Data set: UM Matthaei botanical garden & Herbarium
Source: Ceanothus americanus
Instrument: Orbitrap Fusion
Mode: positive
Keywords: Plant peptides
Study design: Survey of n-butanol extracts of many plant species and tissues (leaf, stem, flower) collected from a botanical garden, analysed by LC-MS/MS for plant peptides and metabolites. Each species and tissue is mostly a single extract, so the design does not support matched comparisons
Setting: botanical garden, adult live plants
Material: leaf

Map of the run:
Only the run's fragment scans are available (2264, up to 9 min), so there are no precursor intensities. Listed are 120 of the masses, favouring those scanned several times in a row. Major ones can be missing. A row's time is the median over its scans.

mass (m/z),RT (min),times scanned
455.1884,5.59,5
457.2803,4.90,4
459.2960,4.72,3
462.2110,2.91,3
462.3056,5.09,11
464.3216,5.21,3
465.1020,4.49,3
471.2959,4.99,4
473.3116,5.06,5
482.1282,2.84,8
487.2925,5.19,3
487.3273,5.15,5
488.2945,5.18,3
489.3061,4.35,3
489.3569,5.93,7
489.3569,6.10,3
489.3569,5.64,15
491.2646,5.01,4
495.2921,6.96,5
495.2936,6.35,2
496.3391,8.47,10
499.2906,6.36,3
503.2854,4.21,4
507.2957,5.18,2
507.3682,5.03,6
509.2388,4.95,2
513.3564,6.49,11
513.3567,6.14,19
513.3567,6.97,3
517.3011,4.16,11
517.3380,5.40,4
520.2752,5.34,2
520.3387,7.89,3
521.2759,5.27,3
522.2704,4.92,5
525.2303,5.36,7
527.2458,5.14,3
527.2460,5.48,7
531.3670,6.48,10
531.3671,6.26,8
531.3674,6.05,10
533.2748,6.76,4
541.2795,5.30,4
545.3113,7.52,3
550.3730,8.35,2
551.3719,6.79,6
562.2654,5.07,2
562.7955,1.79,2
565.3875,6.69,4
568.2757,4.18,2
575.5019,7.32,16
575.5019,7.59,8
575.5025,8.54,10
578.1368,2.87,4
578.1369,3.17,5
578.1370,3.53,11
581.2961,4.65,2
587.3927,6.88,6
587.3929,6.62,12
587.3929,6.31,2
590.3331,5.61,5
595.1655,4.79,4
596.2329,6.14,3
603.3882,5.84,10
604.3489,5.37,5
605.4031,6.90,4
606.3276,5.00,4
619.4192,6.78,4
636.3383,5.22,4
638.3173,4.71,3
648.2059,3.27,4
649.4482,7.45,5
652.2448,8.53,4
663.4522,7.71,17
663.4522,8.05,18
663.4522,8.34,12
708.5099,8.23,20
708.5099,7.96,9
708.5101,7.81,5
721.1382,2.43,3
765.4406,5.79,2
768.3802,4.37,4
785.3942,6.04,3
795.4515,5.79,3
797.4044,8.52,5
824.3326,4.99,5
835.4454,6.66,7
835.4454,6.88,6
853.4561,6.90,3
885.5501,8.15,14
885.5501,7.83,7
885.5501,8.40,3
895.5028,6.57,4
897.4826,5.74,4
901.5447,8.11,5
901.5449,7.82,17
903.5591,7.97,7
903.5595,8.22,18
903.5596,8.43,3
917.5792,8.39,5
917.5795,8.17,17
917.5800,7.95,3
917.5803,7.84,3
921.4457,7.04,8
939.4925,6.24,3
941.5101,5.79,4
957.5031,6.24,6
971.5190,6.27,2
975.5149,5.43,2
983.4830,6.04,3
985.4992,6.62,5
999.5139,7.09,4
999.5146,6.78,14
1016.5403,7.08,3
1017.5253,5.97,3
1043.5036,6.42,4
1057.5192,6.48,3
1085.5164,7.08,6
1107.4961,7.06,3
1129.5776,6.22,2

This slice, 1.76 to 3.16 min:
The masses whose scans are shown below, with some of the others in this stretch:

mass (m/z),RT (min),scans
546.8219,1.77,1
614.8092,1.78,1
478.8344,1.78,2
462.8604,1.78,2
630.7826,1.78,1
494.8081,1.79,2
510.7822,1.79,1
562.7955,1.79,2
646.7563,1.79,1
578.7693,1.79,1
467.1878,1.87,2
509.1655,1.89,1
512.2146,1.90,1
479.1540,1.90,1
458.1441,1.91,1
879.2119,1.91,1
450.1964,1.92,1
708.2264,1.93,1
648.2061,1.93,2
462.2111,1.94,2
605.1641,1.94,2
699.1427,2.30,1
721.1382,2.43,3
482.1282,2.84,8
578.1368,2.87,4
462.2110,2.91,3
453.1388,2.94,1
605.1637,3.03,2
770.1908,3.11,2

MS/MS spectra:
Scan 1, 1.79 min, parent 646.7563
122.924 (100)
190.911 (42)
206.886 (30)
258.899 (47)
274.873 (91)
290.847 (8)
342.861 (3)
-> Reads as inorganic or metal-containing ion.

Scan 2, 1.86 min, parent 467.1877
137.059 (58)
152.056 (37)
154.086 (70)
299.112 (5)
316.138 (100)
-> Best ion formula, uncertain: C21H32NaO10+. A better scan would help confirm this.

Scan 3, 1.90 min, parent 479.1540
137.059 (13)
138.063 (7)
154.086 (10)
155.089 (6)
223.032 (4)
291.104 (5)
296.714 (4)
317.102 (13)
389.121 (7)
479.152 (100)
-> Best ion formula, uncertain: C21H28NaO11+. Another ion of the same compound would help confirm this.

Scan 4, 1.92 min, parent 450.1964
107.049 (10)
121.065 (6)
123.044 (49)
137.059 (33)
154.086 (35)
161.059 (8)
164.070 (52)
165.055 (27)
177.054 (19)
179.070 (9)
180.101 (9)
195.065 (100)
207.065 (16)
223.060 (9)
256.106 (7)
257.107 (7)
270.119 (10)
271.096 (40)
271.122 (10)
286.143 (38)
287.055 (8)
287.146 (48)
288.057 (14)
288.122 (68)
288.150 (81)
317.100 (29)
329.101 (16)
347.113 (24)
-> By mass alone: 121.065 C8H9O+, 107.049 C7H7O+.

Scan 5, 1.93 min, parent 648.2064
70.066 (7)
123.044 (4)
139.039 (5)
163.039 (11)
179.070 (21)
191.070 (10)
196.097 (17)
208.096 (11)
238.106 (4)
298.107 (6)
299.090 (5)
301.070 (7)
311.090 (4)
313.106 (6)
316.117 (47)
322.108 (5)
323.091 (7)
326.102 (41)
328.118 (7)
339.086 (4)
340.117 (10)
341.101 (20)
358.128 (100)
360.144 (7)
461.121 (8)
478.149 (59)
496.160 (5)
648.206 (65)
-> Likely formula C34H33NO12 ([M+H]+, ion C34H34NO12+).
Fragment ions:
  648.206 = precursor
  496.160 = C26H26NO9+
  478.149 = C26H24NO8+
  461.121 = C26H21O8+
  360.144 = C19H22NO6+
  358.128 = C19H20NO6+
  341.101 = C19H17O6+
  340.117 = C19H18NO5+
  328.118 = C18H18NO5+
  326.102 = C18H16NO5+
  323.091 = C19H15O5+
  322.108 = C19H16NO4+
  316.117 = C17H18NO5+
  313.106 = C18H17O5+
  311.090 = C18H15O5+
  301.070 = C16H13O6+
  299.090 = C17H15O5+
  298.107 = C17H16NO4+
  208.096 = C11H14NO3+
  196.097 = C10H14NO3+
  191.070 = C11H11O3+
  179.070 = C10H11O3+
  163.039 = C9H7O3+
  139.039 = C7H7O3+
  70.066 = C4H8N+

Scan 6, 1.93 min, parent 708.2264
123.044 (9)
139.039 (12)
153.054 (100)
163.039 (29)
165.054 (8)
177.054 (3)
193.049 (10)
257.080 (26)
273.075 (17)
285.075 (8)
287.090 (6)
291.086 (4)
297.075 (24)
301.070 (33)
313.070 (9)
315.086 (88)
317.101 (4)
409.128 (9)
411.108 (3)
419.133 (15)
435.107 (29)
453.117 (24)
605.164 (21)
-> Formula candidates: C29H43NO17P+ 0.32.

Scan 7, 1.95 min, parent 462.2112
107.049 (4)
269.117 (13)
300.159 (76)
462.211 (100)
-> Likely formula C24H31NO8 ([M+H]+, ion C24H32NO8+). Class: Isoquinolines and derivatives.
Fragment ions:
  462.211 = precursor
  300.159 = C18H22NO3+
  269.117 = C17H17O3+
  107.049 = C7H7O+

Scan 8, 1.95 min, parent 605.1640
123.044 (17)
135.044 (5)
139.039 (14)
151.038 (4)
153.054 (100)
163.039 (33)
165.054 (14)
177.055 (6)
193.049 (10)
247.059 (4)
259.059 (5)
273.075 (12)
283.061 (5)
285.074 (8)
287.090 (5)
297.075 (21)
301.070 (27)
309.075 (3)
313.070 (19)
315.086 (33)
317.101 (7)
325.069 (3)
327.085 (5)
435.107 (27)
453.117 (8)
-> Likely formula C32H28O12 ([M+H]+, ion C32H29O12+). Class: Flavonoids.
Fragment ions:
  453.117 = C24H21O9+
  435.107 = C24H19O8+
  327.085 = C18H15O6+
  317.101 = C17H17O6+
  315.086 = C17H15O6+
  313.070 = C17H13O6+
  301.070 = C16H13O6+
  297.075 = C17H13O5+
  283.061 = C16H11O5+
  273.075 = C15H13O5+
  193.049 = C10H9O4+
  177.055 = C10H9O3+
  165.054 = C9H9O3+
  163.039 = C9H7O3+
  153.054 = C8H9O3+
  139.039 = C7H7O3+
  135.044 = C8H7O2+
  123.044 = C7H7O2+

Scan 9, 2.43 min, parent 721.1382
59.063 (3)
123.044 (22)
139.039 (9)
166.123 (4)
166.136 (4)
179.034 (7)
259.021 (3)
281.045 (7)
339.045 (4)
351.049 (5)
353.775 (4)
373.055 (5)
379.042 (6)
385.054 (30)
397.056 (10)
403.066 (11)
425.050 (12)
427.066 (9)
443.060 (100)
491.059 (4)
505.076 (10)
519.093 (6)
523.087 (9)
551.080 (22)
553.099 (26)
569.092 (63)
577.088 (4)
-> Formula candidates: C35H29O17+ 0.59; C28H34O20P+ 0.22; C33H30NaO17+ 0.11. If right, neutral C35H28O17, [M+H]+. If C35H29O17+: fragment formulas: 569.092 C27H21O14+, 553.099 C27H21O13+, 551.080 C27H19O13+, 523.087 C26H19O12+, 519.093 C27H19O11+, 505.076 C26H17O11+, 443.060 C21H15O11+, 427.066 C21H15O10+, 425.050 C21H13O10+, 403.066 C19H15O10+, 397.056 C20H13O9+, 385.054 C19H13O9+, 373.055 C18H13O9+, 351.049 C19H11O7+, 281.045 C16H9O5+, 179.034 C9H7O4+, 139.039 C7H7O3+, 123.044 C7H7O2+.

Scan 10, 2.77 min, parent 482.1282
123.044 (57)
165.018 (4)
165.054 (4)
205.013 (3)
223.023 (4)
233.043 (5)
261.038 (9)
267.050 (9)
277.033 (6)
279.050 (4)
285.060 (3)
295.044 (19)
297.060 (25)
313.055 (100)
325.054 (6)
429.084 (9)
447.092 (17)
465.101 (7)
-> Likely formula C21H20O12 ([M+NH4]+, ion C21H24NO12+).
Fragment ions:
  465.101 = C21H21O12+ (loss of NH3)
  447.092 = C21H19O11+ (loss of H2O + NH3)
  429.084 = C21H17O10+ (loss of 2 H2O + NH3)
  325.054 = C14H13O9+
  313.055 = C13H13O9+
  297.060 = C13H13O8+
  295.044 = C13H11O8+
  279.050 = C13H11O7+
  277.033 = C13H9O7+
  267.050 = C12H11O7+
  123.044 = C7H7O2+

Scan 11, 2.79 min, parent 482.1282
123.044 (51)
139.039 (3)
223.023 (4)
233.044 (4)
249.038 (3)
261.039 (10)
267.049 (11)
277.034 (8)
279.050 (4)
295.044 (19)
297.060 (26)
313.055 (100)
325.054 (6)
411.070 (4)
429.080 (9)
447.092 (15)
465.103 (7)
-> Likely formula C21H20O12 ([M+NH4]+, ion C21H24NO12+).
Fragment ions:
  465.103 = C21H21O12+ (loss of NH3)
  447.092 = C21H19O11+ (loss of H2O + NH3)
  429.080 = C21H17O10+ (loss of 2 H2O + NH3)
  325.054 = C14H13O9+
  313.055 = C13H13O9+
  297.060 = C13H13O8+
  295.044 = C13H11O8+
  277.034 = C13H9O7+
  267.049 = C12H11O7+
  261.039 = C13H9O6+
  233.044 = C12H9O5+
  223.023 = C10H7O6+
  123.044 = C7H7O2+

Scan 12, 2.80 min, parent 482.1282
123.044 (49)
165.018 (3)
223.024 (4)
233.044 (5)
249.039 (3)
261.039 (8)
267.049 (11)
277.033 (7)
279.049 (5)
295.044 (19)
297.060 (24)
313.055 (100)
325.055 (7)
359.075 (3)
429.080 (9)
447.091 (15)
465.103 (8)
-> Likely formula C21H20O12 ([M+NH4]+, ion C21H24NO12+). Class: Flavonoids.
Fragment ions:
  465.103 = C21H21O12+ (loss of NH3)
  447.091 = C21H19O11+ (loss of H2O + NH3)
  429.080 = C21H17O10+ (loss of 2 H2O + NH3)
  325.055 = C14H13O9+
  313.055 = C13H13O9+
  297.060 = C13H13O8+
  295.044 = C13H11O8+
  279.049 = C13H11O7+
  277.033 = C13H9O7+
  267.049 = C12H11O7+
  261.039 = C13H9O6+
  233.044 = C12H9O5+
  123.044 = C7H7O2+

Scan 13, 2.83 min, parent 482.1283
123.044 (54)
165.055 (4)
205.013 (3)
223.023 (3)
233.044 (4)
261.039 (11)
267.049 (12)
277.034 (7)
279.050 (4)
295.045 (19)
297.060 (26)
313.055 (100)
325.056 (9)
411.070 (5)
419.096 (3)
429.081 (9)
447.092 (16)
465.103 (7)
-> Likely formula C21H20O12 ([M+NH4]+, ion C21H24NO12+). Class: Flavonoids.
Fragment ions:
  465.103 = C21H21O12+ (loss of NH3)
  447.092 = C21H19O11+ (loss of H2O + NH3)
  429.081 = C21H17O10+ (loss of 2 H2O + NH3)
  411.070 = C21H15O9+
  325.056 = C14H13O9+
  313.055 = C13H13O9+
  297.060 = C13H13O8+
  295.045 = C13H11O8+
  277.034 = C13H9O7+
  267.049 = C12H11O7+
  261.039 = C13H9O6+
  123.044 = C7H7O2+

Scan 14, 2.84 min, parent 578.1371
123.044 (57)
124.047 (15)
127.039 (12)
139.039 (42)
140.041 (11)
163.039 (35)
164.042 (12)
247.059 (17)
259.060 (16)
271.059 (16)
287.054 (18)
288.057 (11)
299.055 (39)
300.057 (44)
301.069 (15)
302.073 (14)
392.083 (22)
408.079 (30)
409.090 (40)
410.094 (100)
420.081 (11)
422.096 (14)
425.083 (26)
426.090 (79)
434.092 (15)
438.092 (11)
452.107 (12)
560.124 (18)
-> Formula only (level 4): C33H24NO7P, [M+H]+.
Fragment ions:
  560.124 = C33H23NO6P+ (loss of H2O)
  452.107 = C27H19NO4P+
  422.096 = C26H17NO3P+
  420.081 = C26H15NO3P+
  410.094 = C25H17NO3P+
  163.039 = C9H7O3+
  139.039 = C7H7O3+
  127.039 = C6H7O3+
  123.044 = C7H7O2+

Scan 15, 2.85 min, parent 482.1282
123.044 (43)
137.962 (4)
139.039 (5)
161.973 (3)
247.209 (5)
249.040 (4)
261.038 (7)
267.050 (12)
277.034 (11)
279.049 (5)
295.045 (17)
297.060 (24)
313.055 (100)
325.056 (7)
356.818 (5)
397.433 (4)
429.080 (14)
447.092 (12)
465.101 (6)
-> Likely formula C21H20O12 ([M+NH4]+, ion C21H24NO12+). Class: Flavonoids.
Fragment ions:
  447.092 = C21H19O11+ (loss of H2O + NH3)
  429.080 = C21H17O10+ (loss of 2 H2O + NH3)
  325.056 = C14H13O9+
  313.055 = C13H13O9+
  297.060 = C13H13O8+
  295.045 = C13H11O8+
  279.049 = C13H11O7+
  277.034 = C13H9O7+
  267.050 = C12H11O7+
  249.040 = C12H9O6+
  139.039 = C7H7O3+
  123.044 = C7H7O2+

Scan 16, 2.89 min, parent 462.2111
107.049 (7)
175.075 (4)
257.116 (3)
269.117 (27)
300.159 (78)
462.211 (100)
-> Likely formula C24H31NO8 ([M+H]+, ion C24H32NO8+). Class: Isoquinolines and derivatives.
Fragment ions:
  462.211 = precursor
  300.159 = C18H22NO3+
  269.117 = C17H17O3+
  175.075 = C11H11O2+
  107.049 = C7H7O+

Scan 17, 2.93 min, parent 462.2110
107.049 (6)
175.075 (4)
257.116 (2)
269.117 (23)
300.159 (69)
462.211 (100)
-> Likely formula C24H31NO8 ([M+H]+, ion C24H32NO8+).
Fragment ions:
  462.211 = precursor
  300.159 = C18H22NO3+
  269.117 = C17H17O3+
  175.075 = C11H11O2+
  107.049 = C7H7O+

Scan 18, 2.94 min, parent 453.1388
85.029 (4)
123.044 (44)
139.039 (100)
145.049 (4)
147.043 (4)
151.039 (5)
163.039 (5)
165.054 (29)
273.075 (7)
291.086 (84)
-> [M+H]+ of C21H24O11; a weak lead is Catechin 7-O-glucopyranoside, OCC1OC(Oc2cc(O)c3c(c2)OC(c2ccc(O)c(O)c2)C(O)C3)C(O)C(O)C1O or something close to it. Class: Flavonoids.
Fragment ions:
  291.086 = C15H15O6+
  273.075 = C15H13O5+
  165.054 = C9H9O3+
  163.039 = C9H7O3+
  151.039 = C8H7O3+
  147.043 = C9H7O2+
  139.039 = C7H7O3+
  123.044 = C7H7O2+
  85.029 = C4H5O2+
Ranked candidates for C21H24O11 [M+H]+:
  0.40 Catechin 7-O-glucopyranoside, OCC1OC(Oc2cc(O)c3c(c2)OC(c2ccc(O)c(O)c2)C(O)C3)C(O)C(O)C1O
  0.17 Catechin-5-O-glucoside, OCC1OC(Oc2cc(O)cc3c2CC(O)C(c2ccc(O)c(O)c2)O3)C(O)C(O)C1O
  0.07 Catechin 4'-O-glucopyranoside, OCC1OC(Oc2ccc(C3Oc4cc(O)cc(O)c4CC3O)cc2O)C(O)C(O)C1O
  0.05 Catechin 3'-glucoside, OCC1OC(Oc2cc(C3Oc4cc(O)cc(O)c4CC3O)ccc2O)C(O)C(O)C1O
  0.31 not listed

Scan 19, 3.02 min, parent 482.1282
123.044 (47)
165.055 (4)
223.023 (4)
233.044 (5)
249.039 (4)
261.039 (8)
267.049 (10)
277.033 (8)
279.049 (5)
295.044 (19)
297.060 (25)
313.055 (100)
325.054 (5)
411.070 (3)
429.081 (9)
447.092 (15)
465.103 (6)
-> Likely formula C21H20O12 ([M+NH4]+, ion C21H24NO12+). Class: Flavonoids.
Fragment ions:
  465.103 = C21H21O12+ (loss of NH3)
  447.092 = C21H19O11+ (loss of H2O + NH3)
  429.081 = C21H17O10+ (loss of 2 H2O + NH3)
  325.054 = C14H13O9+
  313.055 = C13H13O9+
  297.060 = C13H13O8+
  295.044 = C13H11O8+
  279.049 = C13H11O7+
  277.033 = C13H9O7+
  267.049 = C12H11O7+
  261.039 = C13H9O6+
  233.044 = C12H9O5+
  223.023 = C10H7O6+
  123.044 = C7H7O2+

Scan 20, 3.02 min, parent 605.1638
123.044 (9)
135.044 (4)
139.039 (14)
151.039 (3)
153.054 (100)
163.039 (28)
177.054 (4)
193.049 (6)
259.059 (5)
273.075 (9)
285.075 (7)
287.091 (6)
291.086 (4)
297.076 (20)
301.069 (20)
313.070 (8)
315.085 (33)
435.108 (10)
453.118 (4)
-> Likely formula C32H28O12 ([M+H]+, ion C32H29O12+). Class: Flavonoids.
Fragment ions:
  435.108 = C24H19O8+
  315.085 = C17H15O6+
  313.070 = C17H13O6+
  297.076 = C17H13O5+
  287.091 = C16H15O5+
  285.075 = C16H13O5+
  273.075 = C15H13O5+
  259.059 = C14H11O5+
  193.049 = C10H9O4+
  163.039 = C9H7O3+
  153.054 = C8H9O3+
  139.039 = C7H7O3+
  135.044 = C8H7O2+
  123.044 = C7H7O2+

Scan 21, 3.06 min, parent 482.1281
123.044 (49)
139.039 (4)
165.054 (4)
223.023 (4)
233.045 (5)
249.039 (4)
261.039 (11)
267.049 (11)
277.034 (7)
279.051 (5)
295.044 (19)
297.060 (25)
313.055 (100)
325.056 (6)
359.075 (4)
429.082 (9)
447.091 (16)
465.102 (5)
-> Likely formula C21H20O12 ([M+NH4]+, ion C21H24NO12+). Class: Flavonoids.
Fragment ions:
  465.102 = C21H21O12+ (loss of NH3)
  447.091 = C21H19O11+ (loss of H2O + NH3)
  429.082 = C21H17O10+ (loss of 2 H2O + NH3)
  325.056 = C14H13O9+
  313.055 = C13H13O9+
  297.060 = C13H13O8+
  295.044 = C13H11O8+
  279.051 = C13H11O7+
  277.034 = C13H9O7+
  267.049 = C12H11O7+
  261.039 = C13H9O6+
  233.045 = C12H9O5+
  223.023 = C10H7O6+
  123.044 = C7H7O2+

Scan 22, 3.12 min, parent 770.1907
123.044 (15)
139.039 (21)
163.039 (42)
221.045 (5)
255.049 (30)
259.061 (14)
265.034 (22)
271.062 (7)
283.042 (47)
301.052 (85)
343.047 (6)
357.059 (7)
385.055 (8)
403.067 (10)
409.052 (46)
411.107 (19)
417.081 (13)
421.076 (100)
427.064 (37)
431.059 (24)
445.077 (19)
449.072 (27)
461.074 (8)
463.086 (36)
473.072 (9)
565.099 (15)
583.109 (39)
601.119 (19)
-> Best ion formula, uncertain: C36H36NO18+.
Fragment ions:
  601.119 = C28H25O15+
  583.109 = C28H23O14+
  565.099 = C28H21O13+
  473.072 = C22H17O12+
  463.086 = C21H19O12+
  449.072 = C20H17O12+
  445.077 = C21H17O11+
  427.064 = C21H15O10+
  421.076 = C19H17O11+
  417.081 = C20H17O10+
  411.107 = C22H19O8+
  403.067 = C19H15O10+
  385.055 = C19H13O9+
  343.047 = C17H11O8+
  265.034 = C12H9O7+
  259.061 = C14H11O5+
  255.049 = C11H11O7+
  221.045 = C11H9O5+
  163.039 = C9H7O3+
  139.039 = C7H7O3+
  123.044 = C7H7O2+

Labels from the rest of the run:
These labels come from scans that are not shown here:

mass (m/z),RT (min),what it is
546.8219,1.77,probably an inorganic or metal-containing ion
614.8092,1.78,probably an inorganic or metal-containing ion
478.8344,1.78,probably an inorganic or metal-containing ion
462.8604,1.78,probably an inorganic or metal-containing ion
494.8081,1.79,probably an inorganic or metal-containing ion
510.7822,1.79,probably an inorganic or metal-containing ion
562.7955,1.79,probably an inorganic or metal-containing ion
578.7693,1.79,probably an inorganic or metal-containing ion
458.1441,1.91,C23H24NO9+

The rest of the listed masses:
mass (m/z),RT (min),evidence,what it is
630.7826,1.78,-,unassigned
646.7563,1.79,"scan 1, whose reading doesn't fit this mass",unassigned
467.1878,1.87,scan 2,tentatively C21H32NaO10+
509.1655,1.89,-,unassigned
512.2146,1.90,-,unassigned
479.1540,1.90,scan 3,tentatively C21H28NaO11+
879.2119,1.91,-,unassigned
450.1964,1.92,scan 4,unassigned
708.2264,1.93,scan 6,unassigned
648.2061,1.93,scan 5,probably C34H33NO12 [M+H]+
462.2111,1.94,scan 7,probably C24H31NO8 [M+H]+
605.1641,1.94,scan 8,probably C32H28O12 [M+H]+
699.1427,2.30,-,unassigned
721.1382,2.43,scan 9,unassigned
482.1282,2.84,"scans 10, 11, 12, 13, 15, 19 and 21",probably C21H20O12 [M+NH4]+
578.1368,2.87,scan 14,probably C33H24NO7P [M+H]+
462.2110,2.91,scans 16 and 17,probably C24H31NO8 [M+H]+
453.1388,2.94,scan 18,"tentatively Catechin 7-O-glucopyranoside or an isomer, C21H24O11 [M+H]+"
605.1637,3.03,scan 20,probably C32H28O12 [M+H]+
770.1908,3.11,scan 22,tentatively C36H36NO18+